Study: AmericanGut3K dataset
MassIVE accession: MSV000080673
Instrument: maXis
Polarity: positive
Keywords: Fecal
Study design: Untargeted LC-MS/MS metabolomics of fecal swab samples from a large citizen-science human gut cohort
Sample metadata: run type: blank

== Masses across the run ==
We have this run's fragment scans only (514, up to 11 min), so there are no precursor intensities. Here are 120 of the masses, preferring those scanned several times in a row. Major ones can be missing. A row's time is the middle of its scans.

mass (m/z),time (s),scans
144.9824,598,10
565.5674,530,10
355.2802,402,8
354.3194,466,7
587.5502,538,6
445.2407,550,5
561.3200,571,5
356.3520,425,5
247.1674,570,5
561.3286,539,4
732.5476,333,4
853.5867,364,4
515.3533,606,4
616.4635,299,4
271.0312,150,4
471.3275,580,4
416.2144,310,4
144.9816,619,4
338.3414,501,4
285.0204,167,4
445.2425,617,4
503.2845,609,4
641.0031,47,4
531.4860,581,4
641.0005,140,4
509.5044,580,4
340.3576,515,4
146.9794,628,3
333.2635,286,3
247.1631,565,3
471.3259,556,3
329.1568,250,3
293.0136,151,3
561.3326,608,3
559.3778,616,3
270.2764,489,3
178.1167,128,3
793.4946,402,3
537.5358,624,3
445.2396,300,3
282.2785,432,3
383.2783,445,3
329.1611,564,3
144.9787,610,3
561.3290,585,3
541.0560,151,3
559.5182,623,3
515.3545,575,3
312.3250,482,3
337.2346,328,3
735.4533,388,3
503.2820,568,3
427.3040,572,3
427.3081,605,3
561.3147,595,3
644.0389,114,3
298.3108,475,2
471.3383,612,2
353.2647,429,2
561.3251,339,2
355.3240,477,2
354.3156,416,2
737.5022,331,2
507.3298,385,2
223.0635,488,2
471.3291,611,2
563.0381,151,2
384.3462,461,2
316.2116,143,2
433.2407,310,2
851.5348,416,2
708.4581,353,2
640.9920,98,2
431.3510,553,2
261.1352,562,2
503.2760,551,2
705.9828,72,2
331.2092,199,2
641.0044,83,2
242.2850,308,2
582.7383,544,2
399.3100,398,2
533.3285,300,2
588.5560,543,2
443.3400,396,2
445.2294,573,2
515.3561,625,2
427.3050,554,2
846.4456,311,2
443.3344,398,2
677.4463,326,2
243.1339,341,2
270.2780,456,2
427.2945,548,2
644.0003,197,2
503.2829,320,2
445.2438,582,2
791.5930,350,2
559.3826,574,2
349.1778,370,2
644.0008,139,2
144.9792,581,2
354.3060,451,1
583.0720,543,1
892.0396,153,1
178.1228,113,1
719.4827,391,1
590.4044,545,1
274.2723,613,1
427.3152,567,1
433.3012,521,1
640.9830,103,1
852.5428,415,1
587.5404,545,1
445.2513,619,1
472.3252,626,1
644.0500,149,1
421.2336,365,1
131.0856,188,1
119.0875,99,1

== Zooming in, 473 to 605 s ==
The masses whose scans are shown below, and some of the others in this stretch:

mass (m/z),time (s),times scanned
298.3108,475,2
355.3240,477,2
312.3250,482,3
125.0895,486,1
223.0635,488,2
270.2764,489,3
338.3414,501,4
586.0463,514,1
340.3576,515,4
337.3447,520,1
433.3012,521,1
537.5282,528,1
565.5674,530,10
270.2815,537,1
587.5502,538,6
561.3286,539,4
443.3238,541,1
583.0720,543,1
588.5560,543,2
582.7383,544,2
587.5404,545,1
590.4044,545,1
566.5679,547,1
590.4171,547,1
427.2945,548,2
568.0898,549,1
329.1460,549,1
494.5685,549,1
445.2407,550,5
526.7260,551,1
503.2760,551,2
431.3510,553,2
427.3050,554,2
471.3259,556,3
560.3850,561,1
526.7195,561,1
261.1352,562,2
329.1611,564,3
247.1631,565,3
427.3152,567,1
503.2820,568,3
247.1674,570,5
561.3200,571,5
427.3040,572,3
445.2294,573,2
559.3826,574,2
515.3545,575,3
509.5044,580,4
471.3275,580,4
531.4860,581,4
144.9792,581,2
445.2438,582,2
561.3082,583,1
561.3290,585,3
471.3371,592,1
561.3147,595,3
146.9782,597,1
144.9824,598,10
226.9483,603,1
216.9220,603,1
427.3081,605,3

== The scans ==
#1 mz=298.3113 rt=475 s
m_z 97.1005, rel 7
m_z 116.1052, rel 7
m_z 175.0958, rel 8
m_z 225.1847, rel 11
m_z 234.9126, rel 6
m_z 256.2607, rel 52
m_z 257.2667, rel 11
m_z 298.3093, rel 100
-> Composition C19H40NO+; not identified further. This scan alone may not settle the call.

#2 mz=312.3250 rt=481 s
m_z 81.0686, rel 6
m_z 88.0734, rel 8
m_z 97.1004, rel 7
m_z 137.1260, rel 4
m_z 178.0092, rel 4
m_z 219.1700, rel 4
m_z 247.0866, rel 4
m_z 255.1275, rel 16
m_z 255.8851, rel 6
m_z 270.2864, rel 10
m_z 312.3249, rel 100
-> Composition C20H42NO+; not identified further. This scan alone may not settle the call.

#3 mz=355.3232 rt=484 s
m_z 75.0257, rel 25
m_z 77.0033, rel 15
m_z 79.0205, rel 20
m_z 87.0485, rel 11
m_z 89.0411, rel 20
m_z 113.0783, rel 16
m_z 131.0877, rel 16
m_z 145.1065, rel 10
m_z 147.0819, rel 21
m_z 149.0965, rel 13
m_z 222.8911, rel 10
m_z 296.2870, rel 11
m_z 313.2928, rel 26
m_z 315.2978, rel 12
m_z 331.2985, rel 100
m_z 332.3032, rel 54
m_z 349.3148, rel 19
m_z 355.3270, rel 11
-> Tentative composition C22H43O3+. This scan alone may not settle the call. Some main peaks are unassigned, so the spectrum may be mixed.

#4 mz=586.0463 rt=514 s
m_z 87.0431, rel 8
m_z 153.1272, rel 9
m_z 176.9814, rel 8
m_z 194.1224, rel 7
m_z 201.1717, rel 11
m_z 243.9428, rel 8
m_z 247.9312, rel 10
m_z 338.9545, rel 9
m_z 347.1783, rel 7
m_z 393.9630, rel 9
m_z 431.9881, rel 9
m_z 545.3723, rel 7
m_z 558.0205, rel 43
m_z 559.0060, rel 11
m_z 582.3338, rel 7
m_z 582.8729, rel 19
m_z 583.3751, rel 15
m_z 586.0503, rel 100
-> Small ions: 87.0431 C4H7O2+.

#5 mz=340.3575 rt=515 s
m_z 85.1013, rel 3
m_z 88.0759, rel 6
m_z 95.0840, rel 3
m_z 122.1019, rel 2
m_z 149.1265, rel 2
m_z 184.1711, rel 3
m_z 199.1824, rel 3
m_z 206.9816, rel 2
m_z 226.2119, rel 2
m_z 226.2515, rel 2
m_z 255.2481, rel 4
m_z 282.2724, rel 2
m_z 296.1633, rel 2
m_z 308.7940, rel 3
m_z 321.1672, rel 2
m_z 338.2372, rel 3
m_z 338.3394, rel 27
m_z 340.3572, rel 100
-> Tentative composition C22H46NO+.

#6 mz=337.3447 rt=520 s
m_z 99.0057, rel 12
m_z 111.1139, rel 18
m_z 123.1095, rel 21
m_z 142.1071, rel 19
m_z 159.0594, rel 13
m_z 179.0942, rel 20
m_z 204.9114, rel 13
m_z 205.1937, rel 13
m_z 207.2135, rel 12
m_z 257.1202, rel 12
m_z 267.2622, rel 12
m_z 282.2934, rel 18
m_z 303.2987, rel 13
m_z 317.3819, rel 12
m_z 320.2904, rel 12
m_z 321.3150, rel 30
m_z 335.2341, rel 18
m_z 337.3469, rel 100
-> Tentative composition C23H45O+. This scan alone may not settle the call. Some main peaks are unassigned, so the spectrum may be mixed.

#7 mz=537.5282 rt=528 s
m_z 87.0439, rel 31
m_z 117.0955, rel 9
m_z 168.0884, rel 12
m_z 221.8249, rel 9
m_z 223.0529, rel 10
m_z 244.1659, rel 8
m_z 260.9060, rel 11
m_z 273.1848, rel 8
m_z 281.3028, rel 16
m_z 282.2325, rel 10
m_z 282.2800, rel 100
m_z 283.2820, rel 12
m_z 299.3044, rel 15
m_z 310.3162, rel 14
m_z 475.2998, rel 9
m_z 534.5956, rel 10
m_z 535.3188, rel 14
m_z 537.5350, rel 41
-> Small ions: 87.0439 C4H7O2+.

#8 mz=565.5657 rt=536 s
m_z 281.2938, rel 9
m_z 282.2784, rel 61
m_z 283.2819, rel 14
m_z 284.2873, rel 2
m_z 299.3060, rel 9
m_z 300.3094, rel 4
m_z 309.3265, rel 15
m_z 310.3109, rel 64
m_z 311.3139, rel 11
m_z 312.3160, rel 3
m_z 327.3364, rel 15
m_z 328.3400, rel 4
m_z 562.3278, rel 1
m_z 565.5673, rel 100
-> [M+H]+ of C36H72N2O2; probably N-[2-(hexadecanoylamino)ethyl]octadecanamide, CCCCCCCCCCCCCCCCCC(=O)NCCNC(=O)CCCCCCCCCCCCCCC or a near isomer. Class: Fatty Acyls.

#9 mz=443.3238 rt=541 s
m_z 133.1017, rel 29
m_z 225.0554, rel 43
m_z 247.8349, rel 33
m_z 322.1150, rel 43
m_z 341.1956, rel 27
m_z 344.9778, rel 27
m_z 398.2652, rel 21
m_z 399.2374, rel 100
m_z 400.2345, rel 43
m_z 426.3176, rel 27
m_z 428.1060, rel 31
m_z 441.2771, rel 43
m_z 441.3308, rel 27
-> Mass differences fit C2H7N to 398.2652. Small ions: 133.1017 C10H13+.

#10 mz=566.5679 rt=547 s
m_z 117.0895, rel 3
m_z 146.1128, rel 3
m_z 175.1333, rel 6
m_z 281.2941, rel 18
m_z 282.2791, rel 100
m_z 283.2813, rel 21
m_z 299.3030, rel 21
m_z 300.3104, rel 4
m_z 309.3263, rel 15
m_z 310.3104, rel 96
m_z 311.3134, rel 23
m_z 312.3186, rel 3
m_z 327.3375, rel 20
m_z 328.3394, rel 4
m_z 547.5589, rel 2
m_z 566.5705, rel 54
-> [M+H]+ of C36H72N2O2; probably N-[2-(hexadecanoylamino)ethyl]octadecanamide, CCCCCCCCCCCCCCCCCC(=O)NCCNC(=O)CCCCCCCCCCCCCCC or a near isomer. Class: Fatty Acyls. What was isolated is the M+1 isotope of that ion.

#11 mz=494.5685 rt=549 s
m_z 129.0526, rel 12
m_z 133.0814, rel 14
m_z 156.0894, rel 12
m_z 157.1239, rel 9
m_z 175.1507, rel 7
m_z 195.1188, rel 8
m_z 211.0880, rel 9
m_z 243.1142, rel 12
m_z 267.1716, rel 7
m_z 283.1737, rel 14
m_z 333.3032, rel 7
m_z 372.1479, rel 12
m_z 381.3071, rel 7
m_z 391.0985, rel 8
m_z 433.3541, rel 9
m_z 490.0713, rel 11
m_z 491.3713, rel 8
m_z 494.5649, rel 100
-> Tentative composition C34H72N+. This scan alone may not settle the call.

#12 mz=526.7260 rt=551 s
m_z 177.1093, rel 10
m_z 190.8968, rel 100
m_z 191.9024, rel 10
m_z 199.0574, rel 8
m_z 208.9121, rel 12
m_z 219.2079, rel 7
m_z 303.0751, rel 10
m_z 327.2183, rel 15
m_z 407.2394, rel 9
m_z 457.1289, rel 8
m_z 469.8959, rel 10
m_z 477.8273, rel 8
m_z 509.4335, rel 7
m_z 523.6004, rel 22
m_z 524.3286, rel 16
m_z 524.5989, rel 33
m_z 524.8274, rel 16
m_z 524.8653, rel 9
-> Reads as inorganic or metal-containing ion. This scan alone may not settle the call.

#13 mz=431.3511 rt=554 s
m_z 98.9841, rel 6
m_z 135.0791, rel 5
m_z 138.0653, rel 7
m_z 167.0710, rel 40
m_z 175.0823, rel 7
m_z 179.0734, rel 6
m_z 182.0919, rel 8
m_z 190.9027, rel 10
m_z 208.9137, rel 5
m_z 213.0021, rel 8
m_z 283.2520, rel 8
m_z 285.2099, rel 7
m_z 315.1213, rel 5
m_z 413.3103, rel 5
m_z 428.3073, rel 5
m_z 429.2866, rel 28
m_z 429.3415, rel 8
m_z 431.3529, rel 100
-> Tentative composition C28H47O3+.

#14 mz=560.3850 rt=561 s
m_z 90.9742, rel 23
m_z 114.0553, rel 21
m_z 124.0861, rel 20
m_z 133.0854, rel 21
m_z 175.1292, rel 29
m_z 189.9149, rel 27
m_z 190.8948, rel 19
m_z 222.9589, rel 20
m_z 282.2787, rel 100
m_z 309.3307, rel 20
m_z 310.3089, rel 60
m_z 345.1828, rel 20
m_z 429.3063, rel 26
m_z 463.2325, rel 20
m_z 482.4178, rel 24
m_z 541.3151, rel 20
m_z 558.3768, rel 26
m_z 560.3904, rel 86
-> Small ions: 124.0861 C6H10N3+, 114.0553 C5H8NO2+.

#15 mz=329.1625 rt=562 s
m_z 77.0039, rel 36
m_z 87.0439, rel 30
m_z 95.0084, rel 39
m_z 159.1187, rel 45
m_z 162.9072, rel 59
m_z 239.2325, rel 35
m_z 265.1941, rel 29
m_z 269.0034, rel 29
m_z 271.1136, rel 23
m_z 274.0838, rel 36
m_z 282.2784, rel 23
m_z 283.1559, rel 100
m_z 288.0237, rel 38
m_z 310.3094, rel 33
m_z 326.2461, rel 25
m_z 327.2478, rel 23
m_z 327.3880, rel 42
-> Mass differences fit CH2O2 to 283.1559. Small ions: 87.0439 C4H7O2+.

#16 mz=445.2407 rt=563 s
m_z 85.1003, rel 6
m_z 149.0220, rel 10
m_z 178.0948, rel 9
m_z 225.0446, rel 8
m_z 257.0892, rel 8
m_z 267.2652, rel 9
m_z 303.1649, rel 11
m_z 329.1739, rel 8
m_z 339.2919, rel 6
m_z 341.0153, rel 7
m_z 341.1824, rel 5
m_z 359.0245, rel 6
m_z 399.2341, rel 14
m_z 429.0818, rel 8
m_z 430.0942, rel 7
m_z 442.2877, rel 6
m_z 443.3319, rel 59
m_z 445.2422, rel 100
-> Mass differences fit CH2O2 to 399.2341. Small ions: 85.1003 C6H13+.

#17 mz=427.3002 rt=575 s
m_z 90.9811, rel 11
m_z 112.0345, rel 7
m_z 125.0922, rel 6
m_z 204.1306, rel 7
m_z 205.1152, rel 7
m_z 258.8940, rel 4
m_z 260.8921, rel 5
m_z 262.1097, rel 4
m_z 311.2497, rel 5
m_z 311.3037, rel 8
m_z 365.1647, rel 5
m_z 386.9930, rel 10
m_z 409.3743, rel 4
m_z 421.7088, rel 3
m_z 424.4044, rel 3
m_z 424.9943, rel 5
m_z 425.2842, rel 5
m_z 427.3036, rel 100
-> Tentative composition C22H44NaO6+. This scan alone may not settle the call.

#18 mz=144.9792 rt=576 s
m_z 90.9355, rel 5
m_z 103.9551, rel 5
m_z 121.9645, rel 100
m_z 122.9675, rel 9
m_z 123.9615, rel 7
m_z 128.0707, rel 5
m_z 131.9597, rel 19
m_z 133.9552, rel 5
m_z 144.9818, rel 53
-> Reads as inorganic or metal-containing ion.

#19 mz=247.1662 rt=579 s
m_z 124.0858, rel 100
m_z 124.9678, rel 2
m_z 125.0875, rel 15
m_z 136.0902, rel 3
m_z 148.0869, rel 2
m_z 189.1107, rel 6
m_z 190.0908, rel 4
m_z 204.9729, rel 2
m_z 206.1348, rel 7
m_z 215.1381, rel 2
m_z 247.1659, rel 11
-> Composition C12H19N6+; not identified further. This scan alone may not settle the call.

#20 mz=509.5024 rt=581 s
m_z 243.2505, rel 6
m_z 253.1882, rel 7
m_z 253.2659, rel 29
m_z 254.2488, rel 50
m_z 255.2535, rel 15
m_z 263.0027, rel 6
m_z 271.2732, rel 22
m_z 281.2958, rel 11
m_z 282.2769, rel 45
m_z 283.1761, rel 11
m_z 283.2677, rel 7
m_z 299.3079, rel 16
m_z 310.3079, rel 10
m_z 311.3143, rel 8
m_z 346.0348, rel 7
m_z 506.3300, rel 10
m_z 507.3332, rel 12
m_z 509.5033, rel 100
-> Tentative composition C32H65N2O2+. This scan alone may not settle the call.

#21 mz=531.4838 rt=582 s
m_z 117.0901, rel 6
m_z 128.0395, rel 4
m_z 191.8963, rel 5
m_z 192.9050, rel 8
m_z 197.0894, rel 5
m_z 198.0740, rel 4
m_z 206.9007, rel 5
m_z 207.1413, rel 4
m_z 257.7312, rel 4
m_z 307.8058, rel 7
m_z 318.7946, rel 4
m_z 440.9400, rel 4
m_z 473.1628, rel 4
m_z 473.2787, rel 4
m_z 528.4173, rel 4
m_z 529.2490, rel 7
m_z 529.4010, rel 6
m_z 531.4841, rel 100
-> Tentative composition C32H64N2NaO2+. This ion alone may not settle the call.

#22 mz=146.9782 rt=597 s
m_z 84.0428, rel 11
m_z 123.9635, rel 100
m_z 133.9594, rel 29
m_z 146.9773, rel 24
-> Reads as inorganic or metal-containing ion.

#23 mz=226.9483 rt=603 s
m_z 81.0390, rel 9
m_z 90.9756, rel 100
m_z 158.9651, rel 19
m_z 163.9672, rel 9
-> Reads as inorganic or metal-containing ion. This scan alone may not settle the call.

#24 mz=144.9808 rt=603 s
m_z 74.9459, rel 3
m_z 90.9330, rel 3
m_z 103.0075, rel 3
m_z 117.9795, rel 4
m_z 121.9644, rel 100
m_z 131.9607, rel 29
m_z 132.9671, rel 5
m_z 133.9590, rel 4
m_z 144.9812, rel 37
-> Reads as inorganic or metal-containing ion.

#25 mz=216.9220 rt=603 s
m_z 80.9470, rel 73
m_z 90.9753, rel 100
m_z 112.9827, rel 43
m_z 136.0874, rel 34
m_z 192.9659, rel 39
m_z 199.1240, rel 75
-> Tentative composition C5H4Cl3O3+. This scan alone may not settle the call.

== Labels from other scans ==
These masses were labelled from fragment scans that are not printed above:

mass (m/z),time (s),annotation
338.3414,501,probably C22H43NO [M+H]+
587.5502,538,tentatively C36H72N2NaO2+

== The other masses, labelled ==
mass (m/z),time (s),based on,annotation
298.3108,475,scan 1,probably C19H40NO+
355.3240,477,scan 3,tentatively C22H43O3+ (the spectrum may be mixed)
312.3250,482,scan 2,probably C20H42NO+
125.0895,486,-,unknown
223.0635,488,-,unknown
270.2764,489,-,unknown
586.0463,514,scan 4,unknown
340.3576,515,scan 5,tentatively C22H46NO+
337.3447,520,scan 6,tentatively C23H45O+ (the spectrum may be mixed)
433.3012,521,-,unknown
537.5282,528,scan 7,unknown
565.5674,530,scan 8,"likely N-[2-(hexadecanoylamino)ethyl]octadecanamide or an isomer, C36H72N2O2 [M+H]+, usually a lab contaminant"
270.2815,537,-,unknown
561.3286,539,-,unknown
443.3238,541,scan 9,unknown
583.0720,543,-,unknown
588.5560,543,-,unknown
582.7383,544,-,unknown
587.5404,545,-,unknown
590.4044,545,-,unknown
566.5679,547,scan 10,perhaps an isotope peak of C36H73N2O2+
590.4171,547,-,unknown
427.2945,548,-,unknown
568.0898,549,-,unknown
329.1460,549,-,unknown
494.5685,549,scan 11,tentatively C34H72N+
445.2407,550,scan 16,unknown
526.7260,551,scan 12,probably an inorganic or metal-containing ion
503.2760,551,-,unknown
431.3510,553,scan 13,tentatively C28H47O3+
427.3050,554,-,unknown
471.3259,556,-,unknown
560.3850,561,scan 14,unknown
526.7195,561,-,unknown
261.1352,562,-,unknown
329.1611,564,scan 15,unknown
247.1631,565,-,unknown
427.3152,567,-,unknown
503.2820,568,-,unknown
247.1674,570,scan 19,probably C12H19N6+
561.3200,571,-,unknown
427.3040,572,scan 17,tentatively C22H44NaO6+
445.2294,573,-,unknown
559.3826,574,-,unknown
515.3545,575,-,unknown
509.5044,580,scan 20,tentatively C32H65N2O2+
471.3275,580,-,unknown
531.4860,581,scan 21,tentatively C32H64N2NaO2+
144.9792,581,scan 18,probably an inorganic or metal-containing ion
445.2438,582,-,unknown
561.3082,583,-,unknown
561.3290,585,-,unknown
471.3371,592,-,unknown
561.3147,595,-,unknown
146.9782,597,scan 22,probably an inorganic or metal-containing ion
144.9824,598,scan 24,probably an inorganic or metal-containing ion
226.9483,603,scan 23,probably an inorganic or metal-containing ion
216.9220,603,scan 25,tentatively C5H4Cl3O3+
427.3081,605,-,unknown